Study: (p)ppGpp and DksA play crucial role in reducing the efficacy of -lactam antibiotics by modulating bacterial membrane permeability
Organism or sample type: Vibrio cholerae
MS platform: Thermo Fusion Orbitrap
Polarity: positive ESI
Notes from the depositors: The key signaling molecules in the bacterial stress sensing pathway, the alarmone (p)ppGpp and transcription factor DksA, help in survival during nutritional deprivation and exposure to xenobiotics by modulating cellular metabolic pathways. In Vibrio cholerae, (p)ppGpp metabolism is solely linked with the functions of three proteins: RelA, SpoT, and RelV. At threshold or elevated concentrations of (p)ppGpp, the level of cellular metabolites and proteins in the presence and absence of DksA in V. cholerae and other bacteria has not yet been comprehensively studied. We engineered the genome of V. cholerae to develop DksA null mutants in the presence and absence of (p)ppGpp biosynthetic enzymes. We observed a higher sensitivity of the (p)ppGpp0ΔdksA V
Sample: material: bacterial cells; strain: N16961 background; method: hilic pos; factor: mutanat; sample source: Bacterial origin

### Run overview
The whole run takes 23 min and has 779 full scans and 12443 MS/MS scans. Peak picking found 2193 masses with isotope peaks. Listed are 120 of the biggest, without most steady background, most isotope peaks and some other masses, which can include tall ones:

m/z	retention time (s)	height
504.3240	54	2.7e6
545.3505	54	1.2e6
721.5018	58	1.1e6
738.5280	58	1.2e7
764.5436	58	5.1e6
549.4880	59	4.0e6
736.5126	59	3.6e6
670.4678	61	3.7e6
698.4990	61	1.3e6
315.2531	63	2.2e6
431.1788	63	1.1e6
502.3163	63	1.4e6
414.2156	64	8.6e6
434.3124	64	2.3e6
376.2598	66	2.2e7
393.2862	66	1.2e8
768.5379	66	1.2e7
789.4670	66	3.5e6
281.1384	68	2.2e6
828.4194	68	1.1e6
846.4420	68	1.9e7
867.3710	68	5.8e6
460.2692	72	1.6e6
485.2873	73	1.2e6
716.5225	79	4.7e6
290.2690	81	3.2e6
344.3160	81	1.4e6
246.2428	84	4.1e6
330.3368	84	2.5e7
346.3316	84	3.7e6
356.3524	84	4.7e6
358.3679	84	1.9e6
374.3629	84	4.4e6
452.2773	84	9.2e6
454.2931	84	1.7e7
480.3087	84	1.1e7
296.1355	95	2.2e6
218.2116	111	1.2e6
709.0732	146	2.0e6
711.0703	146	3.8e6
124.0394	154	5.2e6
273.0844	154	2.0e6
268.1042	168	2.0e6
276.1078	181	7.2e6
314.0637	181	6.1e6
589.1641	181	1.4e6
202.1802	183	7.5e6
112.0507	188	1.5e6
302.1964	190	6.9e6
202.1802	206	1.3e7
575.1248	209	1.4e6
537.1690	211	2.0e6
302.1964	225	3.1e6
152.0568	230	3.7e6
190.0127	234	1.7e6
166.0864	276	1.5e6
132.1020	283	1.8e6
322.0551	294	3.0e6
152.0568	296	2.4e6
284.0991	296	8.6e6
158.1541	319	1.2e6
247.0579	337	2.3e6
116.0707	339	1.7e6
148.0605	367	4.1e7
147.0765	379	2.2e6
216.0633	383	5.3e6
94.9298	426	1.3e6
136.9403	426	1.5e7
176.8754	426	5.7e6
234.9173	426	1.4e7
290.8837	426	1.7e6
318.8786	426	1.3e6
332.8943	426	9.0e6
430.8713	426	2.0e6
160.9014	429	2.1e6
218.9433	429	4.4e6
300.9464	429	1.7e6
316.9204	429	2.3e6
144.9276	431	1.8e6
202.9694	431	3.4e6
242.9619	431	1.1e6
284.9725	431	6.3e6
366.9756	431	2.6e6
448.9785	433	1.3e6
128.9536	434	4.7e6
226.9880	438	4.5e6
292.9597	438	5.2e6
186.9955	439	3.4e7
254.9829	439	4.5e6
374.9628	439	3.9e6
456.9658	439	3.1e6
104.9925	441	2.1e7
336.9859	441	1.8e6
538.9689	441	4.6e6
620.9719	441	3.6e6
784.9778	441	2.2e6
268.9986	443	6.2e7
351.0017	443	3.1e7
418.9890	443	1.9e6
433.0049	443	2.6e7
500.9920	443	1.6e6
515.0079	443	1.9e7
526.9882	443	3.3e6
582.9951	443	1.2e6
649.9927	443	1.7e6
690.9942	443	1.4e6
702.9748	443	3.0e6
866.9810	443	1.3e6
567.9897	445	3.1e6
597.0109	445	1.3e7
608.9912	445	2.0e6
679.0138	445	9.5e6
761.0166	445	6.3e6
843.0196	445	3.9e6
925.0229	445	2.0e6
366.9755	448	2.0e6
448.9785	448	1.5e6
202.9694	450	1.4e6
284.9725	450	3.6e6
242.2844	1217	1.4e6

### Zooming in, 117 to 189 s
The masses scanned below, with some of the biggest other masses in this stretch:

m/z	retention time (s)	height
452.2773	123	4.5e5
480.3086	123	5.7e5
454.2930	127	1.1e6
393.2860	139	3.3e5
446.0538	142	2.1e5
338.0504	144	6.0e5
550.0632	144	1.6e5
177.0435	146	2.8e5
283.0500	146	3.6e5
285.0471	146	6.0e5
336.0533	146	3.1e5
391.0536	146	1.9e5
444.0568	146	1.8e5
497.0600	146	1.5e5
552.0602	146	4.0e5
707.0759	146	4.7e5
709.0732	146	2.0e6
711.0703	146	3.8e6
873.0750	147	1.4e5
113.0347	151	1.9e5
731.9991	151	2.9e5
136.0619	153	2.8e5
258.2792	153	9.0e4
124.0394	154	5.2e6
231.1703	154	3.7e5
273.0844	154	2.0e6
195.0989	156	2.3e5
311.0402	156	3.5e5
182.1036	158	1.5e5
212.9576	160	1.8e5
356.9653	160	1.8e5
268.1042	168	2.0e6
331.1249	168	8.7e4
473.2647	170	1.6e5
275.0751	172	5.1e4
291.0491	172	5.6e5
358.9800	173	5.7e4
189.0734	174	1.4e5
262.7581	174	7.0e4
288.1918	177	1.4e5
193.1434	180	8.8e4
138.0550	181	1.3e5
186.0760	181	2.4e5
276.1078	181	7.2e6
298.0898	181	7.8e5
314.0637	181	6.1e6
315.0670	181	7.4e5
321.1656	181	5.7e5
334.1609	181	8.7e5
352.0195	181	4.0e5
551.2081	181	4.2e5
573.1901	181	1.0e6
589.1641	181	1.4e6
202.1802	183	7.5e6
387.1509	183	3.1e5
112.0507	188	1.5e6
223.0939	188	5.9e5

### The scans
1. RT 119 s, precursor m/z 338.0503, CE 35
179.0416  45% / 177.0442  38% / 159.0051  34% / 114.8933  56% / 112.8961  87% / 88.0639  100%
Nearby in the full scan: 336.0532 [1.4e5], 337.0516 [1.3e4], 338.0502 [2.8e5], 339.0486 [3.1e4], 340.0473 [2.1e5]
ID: Likely inorganic or metal-containing ion. This scan alone may not settle the call.

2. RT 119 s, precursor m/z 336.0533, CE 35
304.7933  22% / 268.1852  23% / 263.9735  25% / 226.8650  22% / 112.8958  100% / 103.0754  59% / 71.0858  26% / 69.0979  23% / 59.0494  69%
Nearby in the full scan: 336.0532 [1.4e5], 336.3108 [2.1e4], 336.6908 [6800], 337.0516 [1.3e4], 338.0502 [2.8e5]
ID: Ion formula probably C11H15KN5O3S+. Another ion of the same compound would help confirm this. Some main peaks are unassigned, so the spectrum may be mixed.

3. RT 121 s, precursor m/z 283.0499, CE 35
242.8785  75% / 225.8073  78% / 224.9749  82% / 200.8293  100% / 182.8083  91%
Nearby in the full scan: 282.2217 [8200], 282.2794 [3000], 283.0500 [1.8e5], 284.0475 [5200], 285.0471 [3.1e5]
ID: Likely inorganic or metal-containing ion.

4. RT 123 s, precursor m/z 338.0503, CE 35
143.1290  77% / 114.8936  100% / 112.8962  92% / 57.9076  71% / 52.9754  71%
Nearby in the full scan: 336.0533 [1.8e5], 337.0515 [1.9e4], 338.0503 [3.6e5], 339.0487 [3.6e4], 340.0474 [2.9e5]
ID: Likely inorganic or metal-containing ion.

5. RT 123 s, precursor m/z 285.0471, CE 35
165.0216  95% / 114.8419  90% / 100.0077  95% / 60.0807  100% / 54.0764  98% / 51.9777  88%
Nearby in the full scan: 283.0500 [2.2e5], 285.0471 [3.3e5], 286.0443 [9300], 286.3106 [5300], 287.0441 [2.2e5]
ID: Ion formula probably C10H13N4O2S2+. This scan alone may not settle the call.

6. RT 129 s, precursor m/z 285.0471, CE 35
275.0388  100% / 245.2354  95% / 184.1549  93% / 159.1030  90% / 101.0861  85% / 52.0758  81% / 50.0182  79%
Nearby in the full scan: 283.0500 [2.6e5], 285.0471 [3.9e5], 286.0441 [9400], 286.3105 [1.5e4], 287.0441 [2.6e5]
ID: Ion formula probably C10H13N4O2S2+. This scan alone may not settle the call. Some main peaks are unassigned, so the spectrum may be mixed.

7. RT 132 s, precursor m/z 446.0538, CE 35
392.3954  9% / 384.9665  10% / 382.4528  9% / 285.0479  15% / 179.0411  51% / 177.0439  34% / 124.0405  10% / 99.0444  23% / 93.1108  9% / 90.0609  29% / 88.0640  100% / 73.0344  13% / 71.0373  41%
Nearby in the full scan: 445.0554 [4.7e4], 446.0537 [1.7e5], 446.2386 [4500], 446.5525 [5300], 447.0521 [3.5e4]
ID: No annotation.

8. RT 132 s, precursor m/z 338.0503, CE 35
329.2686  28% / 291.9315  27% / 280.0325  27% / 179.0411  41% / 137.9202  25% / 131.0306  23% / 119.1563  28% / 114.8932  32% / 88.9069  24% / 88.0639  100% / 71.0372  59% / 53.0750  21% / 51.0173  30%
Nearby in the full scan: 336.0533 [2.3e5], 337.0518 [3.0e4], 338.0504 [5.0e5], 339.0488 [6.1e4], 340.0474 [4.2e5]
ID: Likely inorganic or metal-containing ion. This scan alone may not settle the call.

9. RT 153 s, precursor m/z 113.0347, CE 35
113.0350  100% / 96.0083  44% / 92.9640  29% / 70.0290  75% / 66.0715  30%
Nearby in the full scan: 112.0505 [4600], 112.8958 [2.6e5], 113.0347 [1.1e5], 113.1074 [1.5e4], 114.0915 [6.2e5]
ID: C4H5N2O2+; most likely C4H4N2O2 as [M+H]+. No structure assigned.
Peaks: m/z 113.0350 C4H5N2O2+ (precursor) | m/z 96.0083 C4H2NO2+ loss of NH3 | m/z 70.0290 C3H4NO+ loss of HNCO
Structure candidates for C4H4N2O2 [M+H]+, most likely first: Uracil, O=c1cc[nH]c(=O)[nH]1 (0.48) | not listed (0.52)

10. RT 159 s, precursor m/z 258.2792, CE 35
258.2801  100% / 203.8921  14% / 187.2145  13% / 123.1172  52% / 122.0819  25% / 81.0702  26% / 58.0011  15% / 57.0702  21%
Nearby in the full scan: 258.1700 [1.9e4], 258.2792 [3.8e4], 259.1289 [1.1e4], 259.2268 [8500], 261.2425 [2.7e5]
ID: Ion formula probably C16H36NO+. This scan alone may not settle the call.
Peaks: m/z 258.2801 C16H36NO+ (precursor) | m/z 123.1172 C9H15+ | m/z 81.0702 C6H9+ | m/z 57.0702 C4H9+

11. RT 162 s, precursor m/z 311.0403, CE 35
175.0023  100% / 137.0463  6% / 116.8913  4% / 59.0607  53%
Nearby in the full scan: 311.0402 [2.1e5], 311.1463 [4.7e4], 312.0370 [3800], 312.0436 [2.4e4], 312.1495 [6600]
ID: The ion is C10H8KN8O2+. Another ion of the same compound would help confirm this.
Peaks: m/z 175.0023 C5H4KN4O+ | m/z 137.0463 C5H5N4O+

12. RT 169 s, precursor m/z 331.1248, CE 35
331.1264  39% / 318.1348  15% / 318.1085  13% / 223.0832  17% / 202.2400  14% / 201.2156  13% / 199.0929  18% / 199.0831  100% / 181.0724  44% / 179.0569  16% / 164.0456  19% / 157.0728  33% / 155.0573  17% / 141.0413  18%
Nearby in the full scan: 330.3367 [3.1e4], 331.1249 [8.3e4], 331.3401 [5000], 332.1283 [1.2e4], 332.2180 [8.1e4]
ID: C12H19N4O7+; most likely C12H18N4O7 as [M+H]+. No structure assigned.
Peaks: m/z 331.1264 C12H19N4O7+ (precursor) | m/z 199.0929 C5H15N2O6+ | m/z 199.0831 C7H11N4O3+ | m/z 179.0569 C7H7N4O2+ | m/z 164.0456 C7H6N3O2+ | m/z 157.0728 C5H9N4O2+ | m/z 155.0573 C5H7N4O2+ | m/z 141.0413 C4H5N4O2+

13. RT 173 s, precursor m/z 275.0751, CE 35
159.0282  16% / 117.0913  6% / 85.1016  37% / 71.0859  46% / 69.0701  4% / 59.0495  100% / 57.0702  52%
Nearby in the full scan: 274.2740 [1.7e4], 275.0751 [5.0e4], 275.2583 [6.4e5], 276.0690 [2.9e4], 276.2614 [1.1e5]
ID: Tentatively Deoxyinosine, O=c1[nH]cnc2c1ncn2C1CC(O)C(CO)O1 or a related isomer (C10H12N4O4, [M+Na]+). The spectrum may be mixed.
Peaks: m/z 159.0282 C5H4N4NaO+ | m/z 69.0701 C5H9+ | m/z 59.0495 C3H7O+ | m/z 57.0702 C4H9+
Structure candidates for C10H12N4O4 [M+Na]+, most likely first: Deoxyinosine, O=c1[nH]cnc2c1ncn2C1CC(O)C(CO)O1 (0.38) | not listed (0.62)

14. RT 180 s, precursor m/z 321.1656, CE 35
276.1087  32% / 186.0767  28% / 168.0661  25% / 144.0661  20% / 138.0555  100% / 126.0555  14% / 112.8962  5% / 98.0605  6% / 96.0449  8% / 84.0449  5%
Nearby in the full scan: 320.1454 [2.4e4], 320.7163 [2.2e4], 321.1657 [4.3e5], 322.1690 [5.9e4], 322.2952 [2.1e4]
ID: The ion is C13H25N2O7+. Class: Organooxygen compounds.
Peaks: m/z 276.1087 C11H18NO7+ loss of C2H7N | m/z 186.0767 C8H12NO4+ | m/z 168.0661 C8H10NO3+ | m/z 144.0661 C6H10NO3+ | m/z 138.0555 C7H8NO2+ | m/z 126.0555 C6H8NO2+ | m/z 98.0605 C5H8NO+ | m/z 96.0449 C5H6NO+ | m/z 84.0449 C4H6NO+

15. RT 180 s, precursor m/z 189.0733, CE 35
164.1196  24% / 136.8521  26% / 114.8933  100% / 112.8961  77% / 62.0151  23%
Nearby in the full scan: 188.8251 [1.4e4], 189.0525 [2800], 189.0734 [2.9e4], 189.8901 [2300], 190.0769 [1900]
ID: Ion formula probably C6H14NaO5+. Another ion of the same compound would help confirm this. Some main peaks are unassigned, so the spectrum may be mixed.

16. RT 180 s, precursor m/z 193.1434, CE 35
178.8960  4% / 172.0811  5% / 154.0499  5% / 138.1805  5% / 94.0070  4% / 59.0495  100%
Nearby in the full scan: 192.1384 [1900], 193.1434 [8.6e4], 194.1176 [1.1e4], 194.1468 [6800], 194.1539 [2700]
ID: Ion formula probably C9H21O4+.
Peaks: m/z 59.0495 C3H7O+

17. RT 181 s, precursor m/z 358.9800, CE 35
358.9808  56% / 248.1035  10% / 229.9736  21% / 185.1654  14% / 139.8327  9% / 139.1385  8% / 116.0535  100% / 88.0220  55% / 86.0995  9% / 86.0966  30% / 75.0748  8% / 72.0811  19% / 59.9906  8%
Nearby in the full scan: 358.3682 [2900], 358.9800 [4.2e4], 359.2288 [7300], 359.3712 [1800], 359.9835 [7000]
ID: Reads as aluminium adduct ion (AlC15H8O7S+).

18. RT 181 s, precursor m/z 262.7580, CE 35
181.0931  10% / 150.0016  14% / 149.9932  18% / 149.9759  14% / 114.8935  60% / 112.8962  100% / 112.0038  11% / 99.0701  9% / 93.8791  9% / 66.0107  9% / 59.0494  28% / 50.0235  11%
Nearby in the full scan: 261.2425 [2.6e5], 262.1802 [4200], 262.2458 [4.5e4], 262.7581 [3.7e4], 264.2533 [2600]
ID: Likely inorganic or metal-containing ion. This scan alone may not settle the call. The spectrum may be mixed.

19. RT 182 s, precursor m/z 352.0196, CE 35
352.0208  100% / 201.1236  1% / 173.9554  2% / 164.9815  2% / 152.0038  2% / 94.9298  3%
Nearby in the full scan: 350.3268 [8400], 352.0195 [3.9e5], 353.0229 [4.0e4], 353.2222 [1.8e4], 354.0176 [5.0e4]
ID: Likely inorganic or metal-containing ion.

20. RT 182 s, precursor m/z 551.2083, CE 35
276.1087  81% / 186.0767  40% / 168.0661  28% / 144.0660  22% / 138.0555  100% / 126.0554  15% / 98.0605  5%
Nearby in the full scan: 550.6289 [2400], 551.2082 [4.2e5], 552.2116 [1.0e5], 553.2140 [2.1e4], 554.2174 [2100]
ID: The ion is C22H35N2O14+.
Peaks: m/z 276.1087 C11H18NO7+ | m/z 186.0767 C8H12NO4+ | m/z 168.0661 C8H10NO3+ | m/z 144.0660 C6H10NO3+ | m/z 138.0555 C7H8NO2+ | m/z 126.0554 C6H8NO2+ | m/z 98.0605 C5H8NO+

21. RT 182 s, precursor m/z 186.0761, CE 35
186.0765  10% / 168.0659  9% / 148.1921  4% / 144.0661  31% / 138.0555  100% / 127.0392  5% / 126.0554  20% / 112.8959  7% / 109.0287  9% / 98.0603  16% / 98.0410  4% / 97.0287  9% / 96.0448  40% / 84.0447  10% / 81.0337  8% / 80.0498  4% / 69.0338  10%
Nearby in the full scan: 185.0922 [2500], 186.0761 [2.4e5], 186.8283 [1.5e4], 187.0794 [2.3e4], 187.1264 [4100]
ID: Elutes with scan 14, which has this ion among its fragments, so it may be a piece broken off in the ion source. Without that clue: The ion is C8H12NO4+. Class: Organooxygen compounds.
Peaks: m/z 186.0765 C8H12NO4+ (precursor) | m/z 168.0659 C8H10NO3+ loss of H2O | m/z 144.0661 C6H10NO3+ loss of C2H2O | m/z 138.0555 C7H8NO2+ loss of CH4O2 | m/z 127.0392 C6H7O3+ loss of C2H5NO | m/z 126.0554 C6H8NO2+ loss of C2H4O2 | m/z 109.0287 C6H5O2+ loss of C2H7NO2 | m/z 98.0603 C5H8NO+ loss of C3H4O3 | m/z 97.0287 C5H5O2+ loss of C3H7NO2 | m/z 96.0448 C5H6NO+ loss of C3H6O3 | m/z 84.0447 C4H6NO+ | m/z 81.0337 C5H5O+ | m/z 80.0498 C5H6N+ | m/z 69.0338 C4H5O+

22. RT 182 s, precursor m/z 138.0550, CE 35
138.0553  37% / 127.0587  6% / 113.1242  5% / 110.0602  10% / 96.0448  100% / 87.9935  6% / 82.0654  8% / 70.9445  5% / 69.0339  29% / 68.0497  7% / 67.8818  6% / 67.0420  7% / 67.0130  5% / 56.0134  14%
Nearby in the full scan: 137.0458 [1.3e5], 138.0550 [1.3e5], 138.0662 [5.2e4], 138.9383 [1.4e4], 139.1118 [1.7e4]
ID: Elutes with scan 14, which has this ion among its fragments, so it may be a piece broken off in the ion source. Going by this scan only: The ion is C7H8NO2+. Possibly formed in the source.
Peaks: m/z 138.0553 C7H8NO2+ (precursor) | m/z 110.0602 C6H8NO+ loss of CO | m/z 96.0448 C5H6NO+ loss of C2H2O | m/z 82.0654 C5H8N+ loss of C2O2 | m/z 69.0339 C4H5O+ loss of C3H3NO | m/z 68.0497 C4H6N+ loss of C3H2O2 | m/z 56.0134 C2H2NO+ loss of C5H6O

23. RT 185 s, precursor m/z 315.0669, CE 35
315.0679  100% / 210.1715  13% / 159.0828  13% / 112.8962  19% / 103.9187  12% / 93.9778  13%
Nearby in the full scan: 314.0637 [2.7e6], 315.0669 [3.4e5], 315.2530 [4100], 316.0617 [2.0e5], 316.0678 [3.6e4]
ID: Likely inorganic or metal-containing ion.

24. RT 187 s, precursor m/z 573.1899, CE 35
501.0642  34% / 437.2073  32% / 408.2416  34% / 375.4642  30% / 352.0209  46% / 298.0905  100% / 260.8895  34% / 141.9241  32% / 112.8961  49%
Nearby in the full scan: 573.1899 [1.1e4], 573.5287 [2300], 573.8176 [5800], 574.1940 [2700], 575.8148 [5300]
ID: Appears at about the same time as scan 20, and the two masses fit one molecule, C22H34N2O14, as [M+H]+ there and [M+Na]+ here. That would make the ion C22H34N2NaO14+.

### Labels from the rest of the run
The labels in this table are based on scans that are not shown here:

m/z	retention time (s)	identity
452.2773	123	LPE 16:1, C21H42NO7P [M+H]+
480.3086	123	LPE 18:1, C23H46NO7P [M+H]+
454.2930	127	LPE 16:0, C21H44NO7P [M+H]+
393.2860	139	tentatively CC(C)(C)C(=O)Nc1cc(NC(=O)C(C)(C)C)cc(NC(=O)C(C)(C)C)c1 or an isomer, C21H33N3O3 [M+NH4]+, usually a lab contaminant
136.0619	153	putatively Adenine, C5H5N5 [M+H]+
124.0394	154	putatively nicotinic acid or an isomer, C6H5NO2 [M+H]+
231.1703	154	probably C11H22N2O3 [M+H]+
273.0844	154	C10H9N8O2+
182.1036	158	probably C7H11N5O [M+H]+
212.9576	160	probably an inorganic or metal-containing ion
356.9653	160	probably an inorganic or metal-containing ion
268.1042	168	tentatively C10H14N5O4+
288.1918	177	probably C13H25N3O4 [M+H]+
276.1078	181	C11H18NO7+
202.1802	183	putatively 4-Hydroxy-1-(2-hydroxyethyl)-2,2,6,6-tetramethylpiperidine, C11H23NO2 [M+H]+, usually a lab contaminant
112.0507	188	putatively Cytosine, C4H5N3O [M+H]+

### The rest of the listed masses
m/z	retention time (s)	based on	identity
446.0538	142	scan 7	unlabelled
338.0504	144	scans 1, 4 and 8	probably an inorganic or metal-containing ion
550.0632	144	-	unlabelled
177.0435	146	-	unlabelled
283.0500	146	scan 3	probably an inorganic or metal-containing ion
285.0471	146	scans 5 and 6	tentatively C10H13N4O2S2+
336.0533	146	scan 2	tentatively C11H15KN5O3S+ (the spectrum may be mixed)
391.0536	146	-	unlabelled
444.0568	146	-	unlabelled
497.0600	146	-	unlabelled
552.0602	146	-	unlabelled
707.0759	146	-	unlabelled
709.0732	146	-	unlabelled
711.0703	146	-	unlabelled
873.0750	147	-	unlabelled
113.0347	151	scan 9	probably C4H4N2O2 [M+H]+
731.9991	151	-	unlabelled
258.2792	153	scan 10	tentatively C16H36NO+
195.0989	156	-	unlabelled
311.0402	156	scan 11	probably C10H8KN8O2+
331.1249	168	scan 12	probably C12H18N4O7 [M+H]+
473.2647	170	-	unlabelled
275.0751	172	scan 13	tentatively Deoxyinosine or an isomer, C10H12N4O4 [M+Na]+ (the spectrum may be mixed)
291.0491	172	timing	probably [M+K]+ of the molecule that gives 275.0751 (tentatively Deoxyinosine or an isomer)
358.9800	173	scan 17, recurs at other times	probably an aluminium adduct ion (perhaps background, or a peak's tail)
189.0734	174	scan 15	tentatively C6H14NaO5+ (the spectrum may be mixed)
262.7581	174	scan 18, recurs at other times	probably an inorganic or metal-containing ion (perhaps background, or a peak's tail)
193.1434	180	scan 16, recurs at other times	tentatively C9H21O4+ (perhaps background, or a peak's tail)
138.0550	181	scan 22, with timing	C7H8NO2+, probably an in-source fragment of the molecule that gives 321.1656 (C13H25N2O7+)
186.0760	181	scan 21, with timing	C8H12NO4+, probably an in-source fragment of the molecule that gives 321.1656 (C13H25N2O7+)
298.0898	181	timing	probably [M+Na]+ of the molecule that gives 276.1078 (C11H17NO7)
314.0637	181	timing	probably [M+K]+ of the molecule that gives 276.1078 (C11H17NO7)
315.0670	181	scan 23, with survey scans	probably an isotope peak of 314.0637
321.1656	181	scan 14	C13H25N2O7+
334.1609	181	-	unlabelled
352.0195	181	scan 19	probably an inorganic or metal-containing ion
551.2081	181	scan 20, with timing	probably [M+H]+ of the molecule that gives 573.1901 (tentatively C22H34N2O14)
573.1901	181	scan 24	tentatively C22H34N2NaO14+ (the spectrum may be mixed), which with 551.2081 and 589.1641 fits [M+Na]+ of C22H34N2O14
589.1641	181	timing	probably [M+K]+ of the molecule that gives 573.1901 (tentatively C22H34N2O14)
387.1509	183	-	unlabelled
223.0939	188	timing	probably [2M+H]+ of the molecule that gives 112.0507 (putatively Cytosine)

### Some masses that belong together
- At 172 s, 2 masses probably come from one molecule, tentatively Deoxyinosine or an isomer (C10H12N4O4): 275.0751 [M+Na]+ and 291.0491 [M+K]+.
- At 181 s, 3 masses probably come from one molecule, C22H34N2O14: 573.1901 [M+Na]+, 551.2081 [M+H]+ and 589.1641 [M+K]+.
- At 181 s, 3 masses probably come from one molecule, C11H17NO7: 276.1078 [M+H]+, 298.0898 [M+Na]+ and 314.0637 [M+K]+.
- At 188 s, 2 masses probably come from one molecule, putatively Cytosine (C4H5N3O): 112.0507 [M+H]+ and 223.0939 [2M+H]+.